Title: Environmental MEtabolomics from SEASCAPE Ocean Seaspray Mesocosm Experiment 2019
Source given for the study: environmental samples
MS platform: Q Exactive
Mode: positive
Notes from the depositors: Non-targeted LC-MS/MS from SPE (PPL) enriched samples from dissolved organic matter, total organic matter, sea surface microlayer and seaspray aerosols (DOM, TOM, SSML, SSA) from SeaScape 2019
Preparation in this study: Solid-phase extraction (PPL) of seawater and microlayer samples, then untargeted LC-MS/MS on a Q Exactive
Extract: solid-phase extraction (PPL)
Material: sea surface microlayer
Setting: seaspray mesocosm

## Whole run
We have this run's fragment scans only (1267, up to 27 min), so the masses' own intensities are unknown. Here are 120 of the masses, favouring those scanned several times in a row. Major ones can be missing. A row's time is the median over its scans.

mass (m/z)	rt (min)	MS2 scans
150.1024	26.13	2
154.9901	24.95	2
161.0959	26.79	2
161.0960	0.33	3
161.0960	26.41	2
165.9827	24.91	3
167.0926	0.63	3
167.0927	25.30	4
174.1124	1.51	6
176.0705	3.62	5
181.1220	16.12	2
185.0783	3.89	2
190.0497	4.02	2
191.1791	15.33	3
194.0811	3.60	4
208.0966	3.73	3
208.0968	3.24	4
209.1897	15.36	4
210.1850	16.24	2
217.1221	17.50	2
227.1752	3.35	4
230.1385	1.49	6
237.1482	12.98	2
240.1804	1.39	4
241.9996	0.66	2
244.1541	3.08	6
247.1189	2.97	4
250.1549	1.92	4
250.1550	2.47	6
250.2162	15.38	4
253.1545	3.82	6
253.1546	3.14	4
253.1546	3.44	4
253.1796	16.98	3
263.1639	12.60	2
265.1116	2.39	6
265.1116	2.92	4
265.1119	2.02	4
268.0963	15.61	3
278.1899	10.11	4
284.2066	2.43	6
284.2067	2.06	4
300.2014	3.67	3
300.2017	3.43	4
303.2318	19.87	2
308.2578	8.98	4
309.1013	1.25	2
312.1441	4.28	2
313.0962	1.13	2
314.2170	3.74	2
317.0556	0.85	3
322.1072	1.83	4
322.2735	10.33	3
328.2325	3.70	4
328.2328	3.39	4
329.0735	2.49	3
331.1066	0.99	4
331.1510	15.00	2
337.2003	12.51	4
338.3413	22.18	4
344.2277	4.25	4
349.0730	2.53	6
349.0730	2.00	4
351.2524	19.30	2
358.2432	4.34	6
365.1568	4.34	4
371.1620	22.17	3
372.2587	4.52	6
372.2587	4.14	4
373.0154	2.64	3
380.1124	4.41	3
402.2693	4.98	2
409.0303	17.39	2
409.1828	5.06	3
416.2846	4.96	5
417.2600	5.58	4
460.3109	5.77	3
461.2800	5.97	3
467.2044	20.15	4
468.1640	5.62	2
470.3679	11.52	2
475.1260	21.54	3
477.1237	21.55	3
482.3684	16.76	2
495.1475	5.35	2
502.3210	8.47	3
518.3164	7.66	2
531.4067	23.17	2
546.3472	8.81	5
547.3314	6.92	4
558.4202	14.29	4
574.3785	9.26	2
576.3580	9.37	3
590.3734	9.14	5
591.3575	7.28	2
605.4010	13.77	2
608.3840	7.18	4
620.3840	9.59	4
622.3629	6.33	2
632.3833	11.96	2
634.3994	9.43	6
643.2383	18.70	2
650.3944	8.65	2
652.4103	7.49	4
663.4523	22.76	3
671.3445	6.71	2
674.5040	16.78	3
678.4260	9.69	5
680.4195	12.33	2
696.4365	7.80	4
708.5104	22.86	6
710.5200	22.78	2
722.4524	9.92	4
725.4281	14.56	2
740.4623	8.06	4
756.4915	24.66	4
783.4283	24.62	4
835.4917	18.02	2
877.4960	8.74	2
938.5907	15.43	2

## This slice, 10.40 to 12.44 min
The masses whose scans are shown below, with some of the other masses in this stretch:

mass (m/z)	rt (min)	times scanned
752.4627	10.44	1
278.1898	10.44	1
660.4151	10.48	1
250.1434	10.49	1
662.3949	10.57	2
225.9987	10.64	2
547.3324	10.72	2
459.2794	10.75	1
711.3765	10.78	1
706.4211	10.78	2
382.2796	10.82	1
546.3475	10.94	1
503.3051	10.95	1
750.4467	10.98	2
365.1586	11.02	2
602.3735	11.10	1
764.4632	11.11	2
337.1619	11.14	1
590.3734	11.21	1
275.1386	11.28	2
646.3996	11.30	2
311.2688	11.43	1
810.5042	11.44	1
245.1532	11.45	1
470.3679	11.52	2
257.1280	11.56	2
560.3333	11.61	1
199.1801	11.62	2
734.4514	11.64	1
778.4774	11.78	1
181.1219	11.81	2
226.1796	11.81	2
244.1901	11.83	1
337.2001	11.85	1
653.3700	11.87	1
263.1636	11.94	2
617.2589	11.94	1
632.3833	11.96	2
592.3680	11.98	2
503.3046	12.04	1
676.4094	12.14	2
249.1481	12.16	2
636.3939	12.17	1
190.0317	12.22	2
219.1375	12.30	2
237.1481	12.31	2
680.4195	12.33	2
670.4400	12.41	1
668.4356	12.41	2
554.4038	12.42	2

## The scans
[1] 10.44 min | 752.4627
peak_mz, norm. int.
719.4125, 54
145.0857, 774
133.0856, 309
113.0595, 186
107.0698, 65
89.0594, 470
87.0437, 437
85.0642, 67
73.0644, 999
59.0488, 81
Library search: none. Ranked ion formulas (unconfirmed): C33H70NO17+ 0.48. By mass alone: 145.0857 C7H13O3+, 133.0856 C6H13O3+, 113.0595 C6H9O2+, 107.0698 C4H11O3+, 89.0594 C4H9O2+, 87.0437 C4H7O2+, 85.0642 C5H9O+, 73.0644 C4H9O+, 59.0488 C3H7O+. Often a marker: 133.0856 (polyethylene glycol unit), 89.0594 (polyethylene glycol unit); isomers are possible.

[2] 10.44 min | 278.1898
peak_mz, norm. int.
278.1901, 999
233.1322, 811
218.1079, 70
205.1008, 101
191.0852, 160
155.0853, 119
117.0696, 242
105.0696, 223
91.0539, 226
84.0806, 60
[M+H]+, C20H23N, CN(C)CCC=C1c2ccccc2CCc2ccccc21, Amitriptyline [level 2].
Fragment ions:
  278.1901 C20H24N+ (precursor)
  233.1322 C18H17+ loss of C2H7N
  205.1008 C16H13+ from *C=C1c2ccccc2CCc2ccccc21
  191.0852 C15H11+ loss of C5H13N
  155.0853 C12H11+
  117.0696 C9H9+
  105.0696 C8H9+
  91.0539 C7H7+ benzyl/tropylium
  84.0806 C5H10N+

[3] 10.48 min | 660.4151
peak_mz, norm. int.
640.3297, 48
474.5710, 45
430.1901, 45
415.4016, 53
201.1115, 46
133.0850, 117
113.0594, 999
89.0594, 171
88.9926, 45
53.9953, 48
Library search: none. No confident formula. By mass alone: 113.0594 C6H9O2+, 89.0594 C4H9O2+. Often a marker: 89.0594 (polyethylene glycol unit); isomers are possible.

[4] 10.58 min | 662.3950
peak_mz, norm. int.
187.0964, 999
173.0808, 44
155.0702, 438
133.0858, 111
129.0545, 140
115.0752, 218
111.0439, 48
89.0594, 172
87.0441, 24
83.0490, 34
Ion C29H60NO15+, likely [M+NH4]+ of C29H56O15; structure open.
Fragment ions:
  187.0964 C9H15O4+
  173.0808 C8H13O4+
  155.0702 C8H11O3+
  133.0858 C6H13O3+
  129.0545 C6H9O3+
  115.0752 C6H11O2+
  111.0439 C6H7O2+
  89.0594 C4H9O2+
Possible structures for C29H56O15 [M+NH4]+ (probability):
  COC(=O)CCCCC(=O)OCCOCCOCCOCCOCCOCCOCCOCCOCCOCCOCCO (in silico) 0.17
  COCCOCCOCCOCCOCCOCCOCCOCCOCCOCCOCCOC(=O)CCCCC(=O)O 0.07
  something else 0.76

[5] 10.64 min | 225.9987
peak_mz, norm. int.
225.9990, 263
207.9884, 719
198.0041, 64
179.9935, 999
[M+H]+ of C9H7NO2S2, probably 2-(1,3-benzothiazol-2-ylsulfanyl)acetic acid, O=C(O)CSc1nc2ccccc2s1.
Fragment ions:
  225.9990 C9H8NO2S2+ (precursor)
  207.9884 C9H6NOS2+ loss of H2O
  198.0041 C8H8NOS2+ loss of CO
  179.9935 C8H6NS2+ loss of CH2O2
Possible structures for C9H7NO2S2 [M+H]+ (probability):
  2-(1,3-benzothiazol-2-ylsulfanyl)acetic acid, O=C(O)CSc1nc2ccccc2s1 0.79
  something else 0.21

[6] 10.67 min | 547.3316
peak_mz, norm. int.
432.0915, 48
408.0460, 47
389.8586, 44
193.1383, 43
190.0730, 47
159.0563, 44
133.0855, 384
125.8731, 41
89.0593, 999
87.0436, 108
Ion formula probably C24H51O13+. This spectrum alone may not be enough to confirm it.
Fragment ions:
  133.0855 C6H13O3+
  89.0593 C4H9O2+
  87.0436 C4H7O2+
Possible structures for C24H50O13 [M+H]+ (probability):
  dodecaethylene glycol, OCCOCCOCCOCCOCCOCCOCCOCCOCCOCCOCCOCCO 0.35
  something else 0.65

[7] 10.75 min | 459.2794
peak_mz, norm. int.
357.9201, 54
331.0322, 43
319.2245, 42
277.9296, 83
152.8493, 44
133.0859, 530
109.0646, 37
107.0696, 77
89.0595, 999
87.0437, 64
[M+H]+ of C20H42O11; probably decaethylene glycol, OCCOCCOCCOCCOCCOCCOCCOCCOCCOCCO or a near isomer.
Fragment ions:
  133.0859 C6H13O3+
  107.0696 C4H11O3+
  89.0595 C4H9O2+
  87.0437 C4H7O2+
Possible structures for C20H42O11 [M+H]+ (probability):
  decaethylene glycol, OCCOCCOCCOCCOCCOCCOCCOCCOCCOCCO 0.44
  something else 0.56

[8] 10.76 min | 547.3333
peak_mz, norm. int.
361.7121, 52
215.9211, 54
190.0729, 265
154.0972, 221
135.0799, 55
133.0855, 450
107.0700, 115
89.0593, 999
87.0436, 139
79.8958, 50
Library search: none. No confident formula. By mass alone: 154.0972 C7H12N3O+, 135.0799 C9H11O+, 133.0855 C6H13O3+, 107.0700 C4H11O3+, 89.0593 C4H9O2+, 87.0436 C4H7O2+. Often a marker: 133.0855 (polyethylene glycol unit), 89.0593 (polyethylene glycol unit); isomers are possible.

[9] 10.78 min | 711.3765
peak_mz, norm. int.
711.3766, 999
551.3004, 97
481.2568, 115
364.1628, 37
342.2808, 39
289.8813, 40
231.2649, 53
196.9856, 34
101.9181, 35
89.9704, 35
Ion formula C31H60NaO16+; adduct and structure open. This ion alone may not settle the call.

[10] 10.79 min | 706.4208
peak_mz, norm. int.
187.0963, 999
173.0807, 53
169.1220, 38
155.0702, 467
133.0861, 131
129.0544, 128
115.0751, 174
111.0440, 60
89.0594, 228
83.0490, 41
Ion C31H64NO16+, likely [M+NH4]+ of C31H60O16; structure open.
Fragment ions:
  187.0963 C9H15O4+
  173.0807 C8H13O4+
  155.0702 C8H11O3+
  133.0861 C6H13O3+
  129.0544 C6H9O3+
  115.0751 C6H11O2+
  111.0440 C6H7O2+
  89.0594 C4H9O2+
  83.0490 C5H7O+
Possible structures for C31H60O16 [M+NH4]+ (probability):
  COC(=O)CCCCC(=O)OCCOCCOCCOCCOCCOCCOCCOCCOCCOCCOCCOCCO (in silico) 0.13
  COCCOCCOCCOCCOCCOCCOCCOCCOCCOCCOCCOCCOC(=O)CCCCC(=O)O 0.12
  something else 0.75

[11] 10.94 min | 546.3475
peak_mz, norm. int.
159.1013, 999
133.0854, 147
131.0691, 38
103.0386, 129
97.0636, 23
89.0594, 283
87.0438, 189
Ion C24H52NO12+, likely [M+NH4]+ of C24H48O12; structure open.
Fragment ions:
  159.1013 C8H15O3+
  133.0854 C6H13O3+
  103.0386 C4H7O3+
  89.0594 C4H9O2+
  87.0438 C4H7O2+
Possible structures for C24H48O12 [M+NH4]+ (probability):
  CCCCOC(=O)COCCOCCOCCOCCOCCOCCOCCOCCOCCO (in silico) 0.10
  something else 0.90

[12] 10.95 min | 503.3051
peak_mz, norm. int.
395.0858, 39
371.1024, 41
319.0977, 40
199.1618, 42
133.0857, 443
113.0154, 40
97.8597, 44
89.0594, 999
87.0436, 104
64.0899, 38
[M+H]+ of C22H46O12, probably undecaethylene glycol, OCCOCCOCCOCCOCCOCCOCCOCCOCCOCCOCCO. Likely class: Organooxygen compounds.
Fragment ions:
  133.0857 C6H13O3+ from *CCOCCOCCO
  89.0594 C4H9O2+ from *CCOCCO
  87.0436 C4H7O2+
Possible structures for C22H46O12 [M+H]+ (probability):
  undecaethylene glycol, OCCOCCOCCOCCOCCOCCOCCOCCOCCOCCOCCO 0.85
  something else 0.15

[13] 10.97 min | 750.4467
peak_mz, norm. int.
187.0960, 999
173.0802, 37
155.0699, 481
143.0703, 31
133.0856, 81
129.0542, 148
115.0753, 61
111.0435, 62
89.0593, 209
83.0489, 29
Ion C33H68NO17+, likely [M+NH4]+ of C33H64O17; structure open.
Fragment ions:
  187.0960 C9H15O4+
  155.0699 C8H11O3+
  133.0856 C6H13O3+
  129.0542 C6H9O3+
  115.0753 C6H11O2+
  111.0435 C6H7O2+
  89.0593 C4H9O2+
Possible structures for C33H64O17 [M+NH4]+ (probability):
  COC(=O)CCCCC(=O)OCCOCCOCCOCCOCCOCCOCCOCCOCCOCCOCCOCCOCCO (in silico) 0.15
  COCCOCCOCCOCCOCCOCCOCCOCCOCCOCCOCCOCCOCCOC(=O)CCCCC(=O)O (in silico) 0.04
  something else 0.81

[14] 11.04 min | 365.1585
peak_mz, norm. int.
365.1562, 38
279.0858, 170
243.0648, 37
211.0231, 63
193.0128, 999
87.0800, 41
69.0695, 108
Ion formula probably C19H25O7+.
Fragment ions:
  365.1562 C19H25O7+ (precursor)
  279.0858 C14H15O6+ loss of C5H10O
  211.0231 C9H7O6+
  193.0128 C9H5O5+
  87.0800 C5H11O+
  69.0695 C5H9+

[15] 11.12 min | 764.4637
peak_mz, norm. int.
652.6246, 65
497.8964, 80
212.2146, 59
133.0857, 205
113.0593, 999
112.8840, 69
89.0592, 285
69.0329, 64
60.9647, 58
Tentatively C=C(C)C(=O)OCCOCCOCCOCCOCCOCCOCCOCCOCCOCCOCCOCCOCCOCCOCCO (C34H66O17, [M+NH4]+).
Fragment ions:
  133.0857 C6H13O3+
  113.0593 C6H9O2+
  89.0592 C4H9O2+
  69.0329 C4H5O+
Possible structures for C34H66O17 [M+NH4]+ (probability):
  C=C(C)C(=O)OCCOCCOCCOCCOCCOCCOCCOCCOCCOCCOCCOCCOCCOCCOCCO 0.61
  something else 0.39

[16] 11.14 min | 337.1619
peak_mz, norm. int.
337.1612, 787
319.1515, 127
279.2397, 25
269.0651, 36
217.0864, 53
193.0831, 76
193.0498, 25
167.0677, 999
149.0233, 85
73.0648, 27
Ion formula probably C16H26NaO6+.
Fragment ions:
  337.1612 C16H26NaO6+ (precursor)
  319.1515 C16H24NaO5+ loss of H2O
  193.0831 C9H14NaO3+
  167.0677 C7H12NaO3+
  149.0233 C8H5O3+

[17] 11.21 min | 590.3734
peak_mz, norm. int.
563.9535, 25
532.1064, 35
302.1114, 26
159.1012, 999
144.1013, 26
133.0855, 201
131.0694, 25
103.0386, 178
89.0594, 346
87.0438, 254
Ion C26H56NO13+, likely [M+NH4]+ of C26H52O13; structure open.
Fragment ions:
  159.1012 C8H15O3+
  133.0855 C6H13O3+
  103.0386 C4H7O3+
  89.0594 C4H9O2+
  87.0438 C4H7O2+
Possible structures for C26H52O13 [M+NH4]+ (probability):
  CCCCOC(=O)COCCOCCOCCOCCOCCOCCOCCOCCOCCOCCO (in silico) 0.14
  something else 0.86

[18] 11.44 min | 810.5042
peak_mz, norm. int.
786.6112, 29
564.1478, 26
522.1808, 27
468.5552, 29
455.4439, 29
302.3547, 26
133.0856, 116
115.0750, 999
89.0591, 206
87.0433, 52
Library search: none. No confident formula. By mass alone: 133.0856 C6H13O3+, 115.0750 C6H11O2+, 89.0591 C4H9O2+, 87.0433 C4H7O2+. Often a marker: 89.0591 (polyethylene glycol unit); isomers are possible.

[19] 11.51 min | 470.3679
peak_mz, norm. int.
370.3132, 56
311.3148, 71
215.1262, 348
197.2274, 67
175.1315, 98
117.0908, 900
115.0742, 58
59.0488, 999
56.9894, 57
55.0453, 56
Ion C23H52NO8+, likely [M+NH4]+ of C23H48O8; structure open. A better scan would help confirm this.
Fragment ions:
  175.1315 C9H19O3+
  117.0908 C6H13O2+
  115.0742 C6H11O2+
  59.0488 C3H7O+
Possible structures for C23H48O8 [M+NH4]+ (probability):
  CCOC(C)COC(C)COC(C)COC(C)COC(C)COC(C)COC(C)CO 0.19
  CCOCC(C)OCC(C)OCC(C)OCC(C)OCC(C)OCC(C)OCC(C)O 0.12
  something else 0.69

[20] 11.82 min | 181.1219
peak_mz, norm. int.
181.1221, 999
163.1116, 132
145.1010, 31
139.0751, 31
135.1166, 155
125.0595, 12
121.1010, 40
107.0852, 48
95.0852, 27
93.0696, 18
Dihydroactinidiolide, C11H16O2, [M+H]+, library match (level 2). SMILES C1(C)(C)CCCC2(C)OC(=O)C=C12.
Fragment ions:
  181.1221 C11H17O2+ (precursor)
  163.1116 C11H15O+ loss of H2O
  145.1010 C11H13+ loss of 2 H2O
  139.0751 C8H11O2+ loss of C3H6
  135.1166 C10H15+ loss of CH2O2
  125.0595 C7H9O2+ loss of C4H8
  121.1010 C9H13+ loss of C2H4O2
  107.0852 C8H11+ loss of C3H6O2
  95.0852 C7H11+ loss of C4H6O2
  93.0696 C7H9+ loss of C4H8O2

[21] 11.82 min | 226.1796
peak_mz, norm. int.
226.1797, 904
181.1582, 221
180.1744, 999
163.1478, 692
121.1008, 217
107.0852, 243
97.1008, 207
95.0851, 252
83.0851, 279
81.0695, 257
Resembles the [M+H-H2O]+ spectrum of Brassylic acid (O=C(O)CCCCCCCCCCCC(=O)O, m/z 227.1642); the precursor differs by +HN -O. (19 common, 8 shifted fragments) Ion formula C13H24NO2+. The scaffold is a hypothesis.
Fragment ions:
  226.1797 C13H24NO2+ (precursor)
  181.1582 C12H21O+ loss of CH3NO
  180.1744 C12H22N+ loss of CH2O2
  163.1478 C12H19+ loss of CH5NO2
  121.1008 C9H13+
  107.0852 C8H11+
  97.1008 C7H13+
  95.0851 C7H11+
  83.0851 C6H11+
  81.0695 C6H9+

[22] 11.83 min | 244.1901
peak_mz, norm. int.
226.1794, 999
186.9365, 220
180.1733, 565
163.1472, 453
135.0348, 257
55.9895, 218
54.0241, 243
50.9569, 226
[M+H]+ of C13H25NO3; probably N-Undecanoylglycine, CCCCCCCCCCC(=O)NCC(=O)O or a near isomer.
Fragment ions:
  226.1794 C13H24NO2+ loss of H2O
  180.1733 C12H22N+ loss of CH2O2 + H2O
  163.1472 C12H19+

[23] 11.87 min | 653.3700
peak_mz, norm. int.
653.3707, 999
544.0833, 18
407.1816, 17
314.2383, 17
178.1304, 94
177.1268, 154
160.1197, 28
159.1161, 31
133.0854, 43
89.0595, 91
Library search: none. No confident formula. By mass alone: 159.1161 C12H15+, 133.0854 C6H13O3+, 89.0595 C4H9O2+. Often a marker: 133.0854 (polyethylene glycol unit), 89.0595 (polyethylene glycol unit); isomers are possible.

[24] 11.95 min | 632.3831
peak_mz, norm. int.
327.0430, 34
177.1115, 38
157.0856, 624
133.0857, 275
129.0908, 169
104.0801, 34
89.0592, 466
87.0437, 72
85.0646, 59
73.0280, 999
Ion formula probably C28H58NO14+. This spectrum alone may not be enough to confirm it.
Fragment ions:
  157.0856 C8H13O3+
  133.0857 C6H13O3+
  129.0908 C7H13O2+
  89.0592 C4H9O2+
  87.0437 C4H7O2+
  85.0646 C5H9O+
  73.0280 C3H5O2+
Possible structures for C28H54O14 [M+NH4]+ (probability):
  CCCCCC(=O)OCCOCCOCCOCCOCCOCCOCCOCCOCCOCCOCC(=O)O 0.30
  something else 0.70

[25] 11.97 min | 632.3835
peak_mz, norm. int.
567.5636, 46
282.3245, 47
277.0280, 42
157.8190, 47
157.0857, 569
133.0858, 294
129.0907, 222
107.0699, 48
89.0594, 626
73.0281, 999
Ion formula probably C28H58NO14+. This spectrum alone may not be enough to confirm it.
Fragment ions:
  157.0857 C8H13O3+
  133.0858 C6H13O3+
  129.0907 C7H13O2+
  107.0699 C4H11O3+
  89.0594 C4H9O2+
  73.0281 C3H5O2+
Possible structures for C28H54O14 [M+NH4]+ (probability):
  CCCCCC(=O)OCCOCCOCCOCCOCCOCCOCCOCCOCCOCCOCC(=O)O 0.35
  something else 0.65

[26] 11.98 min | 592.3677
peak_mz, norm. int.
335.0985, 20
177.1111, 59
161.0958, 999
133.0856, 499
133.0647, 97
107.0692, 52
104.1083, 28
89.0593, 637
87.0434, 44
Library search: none. Ranked ion formulas (unconfirmed): C29H54NO11+ 0.75. Under C29H54NO11+: assigned product ions: 177.1111 C8H17O4+, 161.0958 C11H13O+, 133.0856 C6H13O3+, 133.0647 C9H9O+, 107.0692 C4H11O3+, 89.0593 C4H9O2+, 87.0434 C4H7O2+.

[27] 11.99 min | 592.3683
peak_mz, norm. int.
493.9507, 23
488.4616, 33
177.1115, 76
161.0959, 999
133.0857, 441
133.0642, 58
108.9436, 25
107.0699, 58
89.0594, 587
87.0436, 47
Ion formula probably C29H54NO11+. This spectrum alone may not be enough to confirm it.
Fragment ions:
  177.1115 C8H17O4+
  161.0959 C11H13O+
  133.0857 C6H13O3+
  133.0642 C9H9O+
  107.0699 C4H11O3+
  89.0594 C4H9O2+
  87.0436 C4H7O2+

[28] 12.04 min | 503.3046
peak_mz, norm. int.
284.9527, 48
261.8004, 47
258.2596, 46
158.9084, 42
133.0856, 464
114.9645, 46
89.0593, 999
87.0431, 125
[M+H]+ of C22H46O12, probably undecaethylene glycol, OCCOCCOCCOCCOCCOCCOCCOCCOCCOCCOCCO.
Fragment ions:
  133.0856 C6H13O3+ from *CCOCCOCCO
  89.0593 C4H9O2+ from *CCOCCO
  87.0431 C4H7O2+
Possible structures for C22H46O12 [M+H]+ (probability):
  undecaethylene glycol, OCCOCCOCCOCCOCCOCCOCCOCCOCCOCCOCCO 0.85
  something else 0.15

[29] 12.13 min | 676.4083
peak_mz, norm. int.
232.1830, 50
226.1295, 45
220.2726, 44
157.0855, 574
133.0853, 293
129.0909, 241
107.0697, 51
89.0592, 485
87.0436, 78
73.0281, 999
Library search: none. No confident formula. By mass alone: 157.0855 C8H13O3+, 133.0853 C6H13O3+, 129.0909 C7H13O2+, 107.0697 C4H11O3+, 89.0592 C4H9O2+, 87.0436 C4H7O2+, 73.0281 C3H5O2+. Often a marker: 133.0853 (polyethylene glycol unit), 89.0592 (polyethylene glycol unit); isomers are possible.

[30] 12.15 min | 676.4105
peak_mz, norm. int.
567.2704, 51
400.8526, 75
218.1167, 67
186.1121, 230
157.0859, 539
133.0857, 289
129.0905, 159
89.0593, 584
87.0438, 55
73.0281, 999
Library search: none. No confident formula. By mass alone: 157.0859 C8H13O3+, 133.0857 C6H13O3+, 129.0905 C7H13O2+, 89.0593 C4H9O2+, 87.0438 C4H7O2+, 73.0281 C3H5O2+. Often a marker: 133.0857 (polyethylene glycol unit), 89.0593 (polyethylene glycol unit); isomers are possible.

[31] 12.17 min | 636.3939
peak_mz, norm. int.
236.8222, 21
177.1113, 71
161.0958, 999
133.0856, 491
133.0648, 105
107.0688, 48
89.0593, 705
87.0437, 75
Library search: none. Ranked ion formulas (unconfirmed): C31H58NO12+ 0.70. Under C31H58NO12+: assigned product ions: 177.1113 C8H17O4+, 161.0958 C11H13O+, 133.0856 C6H13O3+, 133.0648 C9H9O+, 89.0593 C4H9O2+, 87.0437 C4H7O2+.

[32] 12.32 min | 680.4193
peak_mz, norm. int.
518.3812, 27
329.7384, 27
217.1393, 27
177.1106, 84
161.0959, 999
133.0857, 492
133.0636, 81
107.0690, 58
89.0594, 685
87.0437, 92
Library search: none. No confident formula. By mass alone: 133.0857 C6H13O3+, 89.0594 C4H9O2+, 87.0437 C4H7O2+. Often a marker: 133.0857 (polyethylene glycol unit), 89.0594 (polyethylene glycol unit); isomers are possible.

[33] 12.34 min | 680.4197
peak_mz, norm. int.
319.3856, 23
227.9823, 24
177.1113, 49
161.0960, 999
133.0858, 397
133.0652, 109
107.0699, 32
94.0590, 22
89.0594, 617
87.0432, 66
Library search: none. No confident formula. By mass alone: 133.0858 C6H13O3+, 89.0594 C4H9O2+, 87.0432 C4H7O2+. Often a marker: 133.0858 (polyethylene glycol unit), 89.0594 (polyethylene glycol unit); isomers are possible.

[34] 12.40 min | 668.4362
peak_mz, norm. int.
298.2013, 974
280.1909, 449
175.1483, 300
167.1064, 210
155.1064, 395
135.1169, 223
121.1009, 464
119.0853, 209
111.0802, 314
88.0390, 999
Ion formula probably C36H62NO10+.
Fragment ions:
  298.2013 C16H28NO4+
  280.1909 C16H26NO3+
  175.1483 C13H19+
  167.1064 C10H15O2+
  155.1064 C9H15O2+
  135.1169 C10H15+
  121.1009 C9H13+
  119.0853 C9H11+
  111.0802 C7H11O+
  88.0390 C3H6NO2+

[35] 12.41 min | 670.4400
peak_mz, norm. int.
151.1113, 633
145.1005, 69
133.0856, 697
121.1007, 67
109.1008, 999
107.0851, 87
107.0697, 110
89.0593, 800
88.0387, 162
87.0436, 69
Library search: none. No confident formula. By mass alone: 151.1113 C10H15O+, 145.1005 C11H13+, 133.0856 C6H13O3+, 121.1007 C9H13+, 109.1008 C8H13+, 107.0851 C8H11+, 107.0697 C4H11O3+, 89.0593 C4H9O2+, 88.0387 C3H6NO2+, 87.0436 C4H7O2+. Often a marker: 133.0856 (polyethylene glycol unit), 89.0593 (polyethylene glycol unit); isomers are possible.

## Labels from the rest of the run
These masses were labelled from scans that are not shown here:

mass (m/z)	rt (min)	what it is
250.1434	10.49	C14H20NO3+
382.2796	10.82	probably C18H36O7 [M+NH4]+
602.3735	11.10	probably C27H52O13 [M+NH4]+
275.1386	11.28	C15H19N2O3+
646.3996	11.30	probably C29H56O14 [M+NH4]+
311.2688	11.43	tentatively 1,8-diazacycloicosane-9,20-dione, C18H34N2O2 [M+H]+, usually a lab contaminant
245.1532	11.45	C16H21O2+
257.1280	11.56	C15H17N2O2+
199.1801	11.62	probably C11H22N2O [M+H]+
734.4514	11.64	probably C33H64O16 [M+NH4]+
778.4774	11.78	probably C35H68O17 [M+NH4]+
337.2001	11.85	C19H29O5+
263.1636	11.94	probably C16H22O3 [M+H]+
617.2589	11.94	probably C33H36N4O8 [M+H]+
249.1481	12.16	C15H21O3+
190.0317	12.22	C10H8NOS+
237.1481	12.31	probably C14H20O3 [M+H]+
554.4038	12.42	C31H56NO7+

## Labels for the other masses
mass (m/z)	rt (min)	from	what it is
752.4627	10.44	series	probably a PEG-type polymer or detergent, in a series 44.026 Da apart in neutral mass
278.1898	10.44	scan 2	putatively Amitriptyline, C20H23N [M+H]+
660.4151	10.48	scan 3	unassigned
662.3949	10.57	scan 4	probably C29H56O15 [M+NH4]+
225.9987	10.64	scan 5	likely 2-(1,3-benzothiazol-2-ylsulfanyl)acetic acid, C9H7NO2S2 [M+H]+, usually a lab contaminant
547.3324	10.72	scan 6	tentatively C24H51O13+
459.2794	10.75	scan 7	likely decaethylene glycol or an isomer, C20H42O11 [M+H]+, usually a lab contaminant
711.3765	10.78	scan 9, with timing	probably [M+Na]+ of the molecule that gives 706.4211 (C31H60O16)
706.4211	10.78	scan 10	probably C31H60O16 [M+NH4]+
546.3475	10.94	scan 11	probably C24H48O12 [M+NH4]+
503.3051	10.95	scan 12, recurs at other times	likely undecaethylene glycol, C22H46O12 [M+H]+, usually a lab contaminant (perhaps background, or a peak's tail)
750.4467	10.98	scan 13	probably C33H64O17 [M+NH4]+
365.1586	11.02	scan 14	tentatively C19H25O7+
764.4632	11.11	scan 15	tentatively C=C(C)C(=O)OCCOCCOCCOCCOCCOCCOCCOCCOCCOCCOCCOCCOCCOCCOCCO, C34H66O17 [M+NH4]+, usually a lab contaminant
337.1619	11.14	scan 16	tentatively C16H26NaO6+
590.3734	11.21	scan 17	probably C26H52O13 [M+NH4]+
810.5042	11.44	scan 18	unassigned
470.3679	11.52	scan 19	probably C23H48O8 [M+NH4]+
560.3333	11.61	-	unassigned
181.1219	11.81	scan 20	putatively Dihydroactinidiolide, C11H16O2 [M+H]+
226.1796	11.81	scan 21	C13H24NO2+
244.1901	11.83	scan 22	likely N-Undecanoylglycine or an isomer, C13H25NO3 [M+H]+
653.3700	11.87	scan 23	unassigned
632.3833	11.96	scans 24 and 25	tentatively C28H58NO14+
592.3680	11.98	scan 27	tentatively C29H54NO11+
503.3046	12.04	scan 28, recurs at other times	likely undecaethylene glycol, C22H46O12 [M+H]+, usually a lab contaminant (perhaps background, or a peak's tail)
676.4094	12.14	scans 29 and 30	unassigned
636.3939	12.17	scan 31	unassigned
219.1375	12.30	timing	probably [M+H-H2O]+ of the molecule that gives 237.1481 (C14H20O3)
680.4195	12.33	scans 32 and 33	unassigned
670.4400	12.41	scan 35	unassigned
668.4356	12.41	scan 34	tentatively C36H62NO10+

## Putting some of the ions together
- At 10.78 min, 2 masses probably come from one molecule, C31H60O16: 706.4211 [M+NH4]+ and 711.3765 [M+Na]+.
- At 12.31 min, 2 masses probably come from one molecule, C14H20O3: 237.1481 [M+H]+ and 219.1375 [M+H-H2O]+.